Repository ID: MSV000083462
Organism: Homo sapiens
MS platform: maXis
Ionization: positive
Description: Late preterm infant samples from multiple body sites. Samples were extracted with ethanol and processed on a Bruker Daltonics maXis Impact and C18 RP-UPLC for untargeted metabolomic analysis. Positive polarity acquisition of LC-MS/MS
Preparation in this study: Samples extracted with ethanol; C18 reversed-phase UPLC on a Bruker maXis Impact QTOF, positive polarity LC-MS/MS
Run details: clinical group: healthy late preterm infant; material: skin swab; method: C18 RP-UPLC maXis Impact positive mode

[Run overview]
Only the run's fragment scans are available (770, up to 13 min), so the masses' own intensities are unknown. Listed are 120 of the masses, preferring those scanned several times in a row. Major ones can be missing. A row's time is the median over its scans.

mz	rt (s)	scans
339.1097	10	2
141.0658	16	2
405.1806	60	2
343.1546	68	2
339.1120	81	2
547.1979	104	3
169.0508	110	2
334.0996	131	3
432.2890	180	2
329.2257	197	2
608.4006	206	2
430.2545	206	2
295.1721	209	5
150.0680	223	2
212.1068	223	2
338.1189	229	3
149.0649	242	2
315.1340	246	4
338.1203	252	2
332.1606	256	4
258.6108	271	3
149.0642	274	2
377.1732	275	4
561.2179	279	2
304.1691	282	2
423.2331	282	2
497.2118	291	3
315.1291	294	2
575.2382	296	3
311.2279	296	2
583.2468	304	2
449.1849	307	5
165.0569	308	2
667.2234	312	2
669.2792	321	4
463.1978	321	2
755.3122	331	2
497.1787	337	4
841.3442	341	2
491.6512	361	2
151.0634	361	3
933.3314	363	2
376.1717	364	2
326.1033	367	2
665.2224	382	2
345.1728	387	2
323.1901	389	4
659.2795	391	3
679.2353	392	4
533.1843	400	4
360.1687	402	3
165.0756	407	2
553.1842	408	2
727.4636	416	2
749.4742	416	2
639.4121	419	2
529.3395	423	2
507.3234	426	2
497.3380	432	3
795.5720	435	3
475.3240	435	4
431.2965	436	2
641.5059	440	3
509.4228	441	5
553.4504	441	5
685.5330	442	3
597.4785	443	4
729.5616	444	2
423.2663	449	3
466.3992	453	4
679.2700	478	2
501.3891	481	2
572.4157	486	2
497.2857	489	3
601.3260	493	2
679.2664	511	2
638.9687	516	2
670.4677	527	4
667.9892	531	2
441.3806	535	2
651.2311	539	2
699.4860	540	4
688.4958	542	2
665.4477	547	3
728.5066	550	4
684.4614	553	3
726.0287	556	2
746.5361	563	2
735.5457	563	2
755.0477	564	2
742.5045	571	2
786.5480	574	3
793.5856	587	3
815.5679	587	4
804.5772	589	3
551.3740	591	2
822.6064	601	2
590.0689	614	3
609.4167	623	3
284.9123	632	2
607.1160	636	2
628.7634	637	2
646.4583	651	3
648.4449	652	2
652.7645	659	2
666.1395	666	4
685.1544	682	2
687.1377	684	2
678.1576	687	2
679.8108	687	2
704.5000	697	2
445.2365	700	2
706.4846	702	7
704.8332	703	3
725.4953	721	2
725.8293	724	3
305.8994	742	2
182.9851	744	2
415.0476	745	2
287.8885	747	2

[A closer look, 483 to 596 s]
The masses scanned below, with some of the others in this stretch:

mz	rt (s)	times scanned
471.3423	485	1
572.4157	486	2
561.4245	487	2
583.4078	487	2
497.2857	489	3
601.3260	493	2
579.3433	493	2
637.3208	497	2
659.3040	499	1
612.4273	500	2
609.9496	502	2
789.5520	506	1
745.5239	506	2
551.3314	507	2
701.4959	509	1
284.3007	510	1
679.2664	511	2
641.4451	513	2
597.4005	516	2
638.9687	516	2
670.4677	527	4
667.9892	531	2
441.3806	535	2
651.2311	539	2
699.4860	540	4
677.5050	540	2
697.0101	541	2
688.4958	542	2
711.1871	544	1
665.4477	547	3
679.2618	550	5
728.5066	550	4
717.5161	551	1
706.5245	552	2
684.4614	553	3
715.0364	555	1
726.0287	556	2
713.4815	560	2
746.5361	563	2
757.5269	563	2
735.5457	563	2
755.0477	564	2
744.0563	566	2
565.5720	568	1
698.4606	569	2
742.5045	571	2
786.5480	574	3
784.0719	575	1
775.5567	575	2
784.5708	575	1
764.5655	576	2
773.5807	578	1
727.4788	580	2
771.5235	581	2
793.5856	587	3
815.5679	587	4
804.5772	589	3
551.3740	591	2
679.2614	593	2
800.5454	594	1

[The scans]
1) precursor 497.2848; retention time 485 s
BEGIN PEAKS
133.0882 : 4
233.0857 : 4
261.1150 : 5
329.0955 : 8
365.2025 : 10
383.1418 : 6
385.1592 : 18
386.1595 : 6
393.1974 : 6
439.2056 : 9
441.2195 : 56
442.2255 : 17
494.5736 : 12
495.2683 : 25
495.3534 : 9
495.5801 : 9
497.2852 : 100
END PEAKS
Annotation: C28H43NaO4P+; most likely C28H43O4P as [M+Na]+. No structure assigned. Confidence 0.86. Likely class: Organic phosphoric acids and derivatives. This ion alone may not settle the call.
Peak formulas, by exact mass: 329.0955 C16H19NaO4P+; 383.1418 C20H25NaO4P+; 385.1592 C20H27NaO4P+; 439.2056 C24H33NaO4P+ (C4H10 lost); 441.2195 C24H35NaO4P+ (C4H8 lost); 497.2852 C28H43NaO4P+ precursor

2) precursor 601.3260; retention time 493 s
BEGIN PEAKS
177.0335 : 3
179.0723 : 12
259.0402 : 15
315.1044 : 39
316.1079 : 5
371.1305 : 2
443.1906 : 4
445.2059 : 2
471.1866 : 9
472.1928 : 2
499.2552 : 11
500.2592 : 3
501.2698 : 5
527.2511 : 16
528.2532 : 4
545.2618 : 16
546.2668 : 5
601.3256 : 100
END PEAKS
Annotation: Formula candidates: C30H49O12+, score 0.10. Mass differences fit C4H8 to 545.2618.

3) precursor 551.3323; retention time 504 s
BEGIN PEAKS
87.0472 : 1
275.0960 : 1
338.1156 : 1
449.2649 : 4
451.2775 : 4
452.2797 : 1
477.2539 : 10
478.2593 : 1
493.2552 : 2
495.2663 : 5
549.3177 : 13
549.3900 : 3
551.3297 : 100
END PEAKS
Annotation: Tentative composition C33H44FN2O4+. A better scan would help confirm this. Confidence 0.69.
Chance of each structure for C33H43FN2O4 [M+H]+: Cc1nc2c(cc(C3CCC(C)(C)CC3)n2C)c(-c2cc(F)c3c(c2C)CCCO3)c1C(OC(C)(C)C)C(=O)O: 0.27; other: 0.73
Peak formulas, by exact mass: 338.1156 C20H17FNO3+; 477.2539 C29H34FN2O3+ (C4H10O lost); 493.2552 C29H34FN2O4+ (C4H10 lost); 495.2663 C29H36FN2O4+ (C4H8 lost); 551.3297 C33H44FN2O4+ precursor

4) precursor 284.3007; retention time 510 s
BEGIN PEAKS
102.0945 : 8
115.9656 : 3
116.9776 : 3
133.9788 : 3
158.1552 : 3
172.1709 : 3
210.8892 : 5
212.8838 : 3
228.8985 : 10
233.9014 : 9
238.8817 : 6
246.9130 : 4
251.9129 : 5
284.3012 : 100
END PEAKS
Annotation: Reads as inorganic or metal-containing ion. Confidence 0.80.

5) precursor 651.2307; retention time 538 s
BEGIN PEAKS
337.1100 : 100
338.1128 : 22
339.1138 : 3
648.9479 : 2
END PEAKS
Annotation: Formula candidates: C31H39O15+, score 0.30.

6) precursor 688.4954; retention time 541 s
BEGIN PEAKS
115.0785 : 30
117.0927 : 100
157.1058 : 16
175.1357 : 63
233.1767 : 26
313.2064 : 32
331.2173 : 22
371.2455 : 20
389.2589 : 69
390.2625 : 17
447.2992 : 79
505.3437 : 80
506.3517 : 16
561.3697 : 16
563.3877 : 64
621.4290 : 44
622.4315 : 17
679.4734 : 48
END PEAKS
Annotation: Tentative composition C37H70NO10+. This ion alone may not settle the call. Confidence 0.67.
Peak formulas, by exact mass: 117.0927 C6H13O2+; 233.1767 C12H25O4+; 371.2455 C20H35O6+; 447.2992 C23H43O8+; 505.3437 C26H49O9+; 561.3697 C29H53O10+

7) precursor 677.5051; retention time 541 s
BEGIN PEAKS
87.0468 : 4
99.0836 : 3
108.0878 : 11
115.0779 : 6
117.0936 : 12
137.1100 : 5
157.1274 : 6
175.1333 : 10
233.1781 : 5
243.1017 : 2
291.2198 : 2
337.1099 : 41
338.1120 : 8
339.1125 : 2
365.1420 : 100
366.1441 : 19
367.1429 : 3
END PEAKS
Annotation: Tentative composition C37H70N2NaO7+. A better scan would help confirm this.

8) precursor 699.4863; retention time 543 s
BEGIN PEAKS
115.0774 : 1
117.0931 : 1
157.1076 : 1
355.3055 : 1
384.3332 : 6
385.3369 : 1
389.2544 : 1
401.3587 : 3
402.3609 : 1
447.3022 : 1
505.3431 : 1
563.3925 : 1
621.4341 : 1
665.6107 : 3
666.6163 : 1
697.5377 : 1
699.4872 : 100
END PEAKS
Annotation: Fragments with one fitting formula: 117.0931 C6H13O2+, 115.0774 C6H11O2+.

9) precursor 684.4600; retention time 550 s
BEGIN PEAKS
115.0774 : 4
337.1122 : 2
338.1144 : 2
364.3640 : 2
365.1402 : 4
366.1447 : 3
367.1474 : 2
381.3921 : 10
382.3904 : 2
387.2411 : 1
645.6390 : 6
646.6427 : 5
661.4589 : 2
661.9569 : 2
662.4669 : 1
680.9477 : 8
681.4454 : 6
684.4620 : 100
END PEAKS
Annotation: Fragments with one fitting formula: 115.0774 C6H11O2+.

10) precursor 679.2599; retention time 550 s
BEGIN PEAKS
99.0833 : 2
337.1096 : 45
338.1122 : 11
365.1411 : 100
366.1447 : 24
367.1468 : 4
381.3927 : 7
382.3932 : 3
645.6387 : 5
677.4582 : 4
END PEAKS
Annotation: Formula candidates: C33H43O15+, score 0.52. Top candidate: [M+H]+ of C33H42O15.

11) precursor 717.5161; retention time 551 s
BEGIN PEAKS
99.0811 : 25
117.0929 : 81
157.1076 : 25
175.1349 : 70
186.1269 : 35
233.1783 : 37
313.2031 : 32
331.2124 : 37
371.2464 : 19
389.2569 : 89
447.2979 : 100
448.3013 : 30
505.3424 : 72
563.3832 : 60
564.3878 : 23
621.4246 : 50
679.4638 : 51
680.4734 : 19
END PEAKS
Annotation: Formula candidates: C40H69N4O7+, score 0.11. Fragments with one fitting formula: 117.0929 C6H13O2+.

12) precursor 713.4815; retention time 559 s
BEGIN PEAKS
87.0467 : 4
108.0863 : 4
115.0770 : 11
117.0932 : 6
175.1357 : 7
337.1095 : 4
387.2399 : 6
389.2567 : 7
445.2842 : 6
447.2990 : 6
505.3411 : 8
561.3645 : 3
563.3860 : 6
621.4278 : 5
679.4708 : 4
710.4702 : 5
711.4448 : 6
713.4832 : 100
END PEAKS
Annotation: Unknown.

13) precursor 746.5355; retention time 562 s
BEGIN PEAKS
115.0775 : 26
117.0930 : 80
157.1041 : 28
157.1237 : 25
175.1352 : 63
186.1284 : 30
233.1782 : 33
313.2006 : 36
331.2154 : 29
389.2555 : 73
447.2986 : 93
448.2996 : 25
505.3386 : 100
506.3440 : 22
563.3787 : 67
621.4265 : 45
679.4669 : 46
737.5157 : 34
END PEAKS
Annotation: Fragments with one fitting formula: 117.0930 C6H13O2+, 115.0775 C6H11O2+.

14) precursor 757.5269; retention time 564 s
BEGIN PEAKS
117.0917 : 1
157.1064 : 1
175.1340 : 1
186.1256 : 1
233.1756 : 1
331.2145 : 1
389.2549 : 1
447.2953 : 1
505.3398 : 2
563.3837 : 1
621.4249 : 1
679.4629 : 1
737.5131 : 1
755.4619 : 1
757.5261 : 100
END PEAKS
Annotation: Tentative composition C42H75N2NaO6P+. This ion alone may not settle the call. Confidence 0.88.
Peak formulas, by exact mass: 117.0917 C6H13O2+; 175.1340 C9H19O3+; 186.1256 C11H17NNa+; 757.5261 C42H75N2NaO6P+ precursor

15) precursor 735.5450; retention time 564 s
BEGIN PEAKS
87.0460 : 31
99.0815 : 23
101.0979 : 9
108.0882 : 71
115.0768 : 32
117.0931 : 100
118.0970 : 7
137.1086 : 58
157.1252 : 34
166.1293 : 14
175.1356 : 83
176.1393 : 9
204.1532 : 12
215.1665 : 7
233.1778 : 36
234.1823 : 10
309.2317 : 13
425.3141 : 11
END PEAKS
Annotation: Tentative composition C42H76N2O6P+. A better scan would help confirm this. Confidence 0.86.
Peak formulas, by exact mass: 87.0460 C4H7O2+; 99.0815 C6H11O+; 101.0979 C6H13O+; 115.0768 C6H11O2+; 117.0931 C6H13O2+

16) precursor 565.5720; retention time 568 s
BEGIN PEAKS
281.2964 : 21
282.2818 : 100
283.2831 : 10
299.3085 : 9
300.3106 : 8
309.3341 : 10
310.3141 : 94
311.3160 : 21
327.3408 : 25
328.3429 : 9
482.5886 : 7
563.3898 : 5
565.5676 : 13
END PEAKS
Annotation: [M+H]+ of C36H72N2O2; probably N-[2-(hexadecanoylamino)ethyl]octadecanamide, CCCCCCCCCCCCCCCCCC(=O)NCCNC(=O)CCCCCCCCCCCCCCC or a near isomer. Confidence 0.72.
Peak formulas, by exact mass: 281.2964 C18H37N2+; 282.2818 C18H36NO+; 299.3085 C18H39N2O+; 310.3141 C20H40NO+; 327.3408 C20H43N2O+; 565.5676 C36H73N2O2+ precursor

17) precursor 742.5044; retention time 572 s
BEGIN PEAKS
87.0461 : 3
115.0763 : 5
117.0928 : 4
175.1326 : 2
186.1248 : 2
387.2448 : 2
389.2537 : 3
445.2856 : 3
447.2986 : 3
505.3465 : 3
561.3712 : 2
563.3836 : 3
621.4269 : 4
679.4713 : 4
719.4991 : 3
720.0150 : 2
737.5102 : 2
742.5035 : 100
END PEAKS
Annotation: Fragments with one fitting formula: 117.0928 C6H13O2+, 87.0461 C4H7O2+.

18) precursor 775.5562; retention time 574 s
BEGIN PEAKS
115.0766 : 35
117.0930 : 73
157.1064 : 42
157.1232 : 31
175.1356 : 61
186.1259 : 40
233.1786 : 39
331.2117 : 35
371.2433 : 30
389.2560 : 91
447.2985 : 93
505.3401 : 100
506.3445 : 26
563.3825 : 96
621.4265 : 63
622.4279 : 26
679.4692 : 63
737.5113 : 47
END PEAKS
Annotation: Fragments with one fitting formula: 117.0930 C6H13O2+.

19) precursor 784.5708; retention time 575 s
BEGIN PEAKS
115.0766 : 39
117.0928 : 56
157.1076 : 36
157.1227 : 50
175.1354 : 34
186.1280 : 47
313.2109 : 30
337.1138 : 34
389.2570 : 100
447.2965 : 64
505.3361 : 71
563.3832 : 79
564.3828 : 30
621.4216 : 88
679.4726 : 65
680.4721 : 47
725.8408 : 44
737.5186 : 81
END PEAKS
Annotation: Tentative composition C44H83NO6PS+. A better scan would help confirm this. Confidence 0.51.
Chance of each structure for C44H83NO6PS [M]+: arachidonoyl monothiophosphatidylcholine, CCCCCC=CCC=CCC=CCC=CCCCC(=O)SC(COCCCCCCCCCCCCCCCC)COP(=O)(O)OCC[N+](C)(C)C: 0.27; other: 0.73
Peak formulas, by exact mass: 115.0766 C6H11O2+; 117.0928 C6H13O2+; 157.1227 C9H17O2+; 186.1280 C13H16N+; 447.2965 C27H43O3S+

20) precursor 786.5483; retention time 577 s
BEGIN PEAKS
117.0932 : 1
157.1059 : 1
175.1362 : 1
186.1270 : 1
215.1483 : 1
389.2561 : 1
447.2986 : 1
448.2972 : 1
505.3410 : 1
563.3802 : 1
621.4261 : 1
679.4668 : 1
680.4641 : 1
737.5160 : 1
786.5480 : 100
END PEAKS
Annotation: Tentative composition C44H78NNaO7P+. This ion alone may not settle the call. Confidence 0.75.

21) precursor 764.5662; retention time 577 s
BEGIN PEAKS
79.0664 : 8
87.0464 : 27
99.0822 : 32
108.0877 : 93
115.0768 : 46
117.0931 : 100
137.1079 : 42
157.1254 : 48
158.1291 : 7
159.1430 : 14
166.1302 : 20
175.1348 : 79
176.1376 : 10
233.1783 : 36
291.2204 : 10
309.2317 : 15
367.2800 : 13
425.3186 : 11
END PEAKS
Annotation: A weak lead: PC O-36:6, C44H78NO7P, [M+H]+. A better scan would help confirm this. Confidence 0.64.
Peak formulas, by exact mass: 99.0822 C6H11O+; 115.0768 C6H11O2+; 117.0931 C6H13O2+; 175.1348 C9H19O3+; 425.3186 C25H46O3P+

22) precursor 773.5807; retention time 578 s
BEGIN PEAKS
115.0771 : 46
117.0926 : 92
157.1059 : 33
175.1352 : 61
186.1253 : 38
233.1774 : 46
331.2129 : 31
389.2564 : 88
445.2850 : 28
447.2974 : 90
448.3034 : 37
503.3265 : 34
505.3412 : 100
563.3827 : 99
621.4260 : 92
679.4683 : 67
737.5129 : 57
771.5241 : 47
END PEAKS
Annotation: Fragments with one fitting formula: 115.0771 C6H11O2+.

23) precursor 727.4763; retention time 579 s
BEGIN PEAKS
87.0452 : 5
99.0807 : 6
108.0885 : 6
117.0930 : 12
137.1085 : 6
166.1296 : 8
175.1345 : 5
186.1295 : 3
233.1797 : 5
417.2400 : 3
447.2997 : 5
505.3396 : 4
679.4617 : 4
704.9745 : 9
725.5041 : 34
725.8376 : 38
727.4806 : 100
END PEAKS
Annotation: Fragments with one fitting formula: 137.1085 C8H13N2+, 117.0930 C6H13O2+, 87.0452 C4H7O2+.

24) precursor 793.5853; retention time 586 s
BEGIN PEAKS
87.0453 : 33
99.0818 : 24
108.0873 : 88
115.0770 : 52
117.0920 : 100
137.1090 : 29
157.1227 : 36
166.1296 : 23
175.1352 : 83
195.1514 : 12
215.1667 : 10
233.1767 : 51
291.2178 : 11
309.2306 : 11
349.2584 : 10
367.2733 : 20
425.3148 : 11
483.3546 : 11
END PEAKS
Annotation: Fragments with one fitting formula: 137.1090 C8H13N2+, 87.0453 C4H7O2+.

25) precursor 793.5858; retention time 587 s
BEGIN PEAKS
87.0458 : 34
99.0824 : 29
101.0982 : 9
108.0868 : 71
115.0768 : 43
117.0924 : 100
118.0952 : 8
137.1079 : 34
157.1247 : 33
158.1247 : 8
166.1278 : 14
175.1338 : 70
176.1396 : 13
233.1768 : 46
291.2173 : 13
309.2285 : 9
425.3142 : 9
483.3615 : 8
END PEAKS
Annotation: Fragments with one fitting formula: 99.0824 C6H11O+, 87.0458 C4H7O2+.

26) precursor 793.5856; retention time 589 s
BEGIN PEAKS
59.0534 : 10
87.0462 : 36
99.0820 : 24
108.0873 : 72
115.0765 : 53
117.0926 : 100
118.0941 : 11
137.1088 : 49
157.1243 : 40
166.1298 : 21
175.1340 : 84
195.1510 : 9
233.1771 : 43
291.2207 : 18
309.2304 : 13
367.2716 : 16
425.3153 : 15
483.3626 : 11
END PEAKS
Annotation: Fragments with one fitting formula: 157.1243 C9H17O2+, 137.1088 C8H13N2+.

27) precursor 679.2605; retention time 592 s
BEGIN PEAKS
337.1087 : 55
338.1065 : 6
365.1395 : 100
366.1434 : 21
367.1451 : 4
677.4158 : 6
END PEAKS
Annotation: Formula candidates: C33H43O15+, score 0.41.

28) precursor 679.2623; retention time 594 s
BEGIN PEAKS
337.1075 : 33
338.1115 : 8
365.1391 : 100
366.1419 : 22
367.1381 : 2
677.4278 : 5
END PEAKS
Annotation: Formula candidates: C33H43O15+, score 0.21.

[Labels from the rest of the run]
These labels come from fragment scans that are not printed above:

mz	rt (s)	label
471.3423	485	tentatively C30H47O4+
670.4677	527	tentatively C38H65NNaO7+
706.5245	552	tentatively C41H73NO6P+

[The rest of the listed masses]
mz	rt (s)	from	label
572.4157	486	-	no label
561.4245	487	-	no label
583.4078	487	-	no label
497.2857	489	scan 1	probably C28H43O4P [M+Na]+
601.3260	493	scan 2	no label
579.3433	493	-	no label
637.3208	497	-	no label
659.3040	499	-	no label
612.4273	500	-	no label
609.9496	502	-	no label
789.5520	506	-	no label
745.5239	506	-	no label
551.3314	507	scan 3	tentatively C33H44FN2O4+
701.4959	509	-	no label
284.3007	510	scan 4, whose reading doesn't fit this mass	no label
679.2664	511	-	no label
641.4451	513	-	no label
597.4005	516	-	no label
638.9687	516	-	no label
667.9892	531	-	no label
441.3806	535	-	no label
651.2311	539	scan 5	no label
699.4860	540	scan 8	no label
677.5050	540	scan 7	tentatively C37H70N2NaO7+
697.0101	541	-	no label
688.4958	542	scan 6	tentatively C37H70NO10+
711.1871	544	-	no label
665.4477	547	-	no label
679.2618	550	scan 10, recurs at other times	no label (perhaps background, or a peak's tail)
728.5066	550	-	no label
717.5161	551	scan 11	no label
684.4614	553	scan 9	no label
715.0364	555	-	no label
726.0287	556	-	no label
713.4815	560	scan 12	no label
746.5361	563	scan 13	no label
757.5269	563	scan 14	tentatively C42H75N2NaO6P+
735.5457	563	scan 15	tentatively C42H76N2O6P+
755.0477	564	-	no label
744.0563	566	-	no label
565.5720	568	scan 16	likely N-[2-(hexadecanoylamino)ethyl]octadecanamide or an isomer, C36H72N2O2 [M+H]+, usually a lab contaminant
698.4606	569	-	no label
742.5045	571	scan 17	no label
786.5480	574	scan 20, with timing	probably [M+Na]+ of the molecule that gives 764.5655 (tentatively PC O-36:6)
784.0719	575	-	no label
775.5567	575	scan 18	no label
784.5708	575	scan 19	tentatively C44H83NO6PS+
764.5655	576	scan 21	tentatively PC O-36:6, C44H78NO7P [M+H]+
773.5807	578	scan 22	no label
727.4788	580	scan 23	no label
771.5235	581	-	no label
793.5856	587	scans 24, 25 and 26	no label
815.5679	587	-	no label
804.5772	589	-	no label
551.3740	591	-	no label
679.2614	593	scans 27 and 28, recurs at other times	no label (perhaps background, or a peak's tail)
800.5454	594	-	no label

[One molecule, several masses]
- At 576 s, 2 masses probably come from one molecule, tentatively PC O-36:6 (C44H78NO7P): 764.5655 [M+H]+ and 786.5480 [M+Na]+.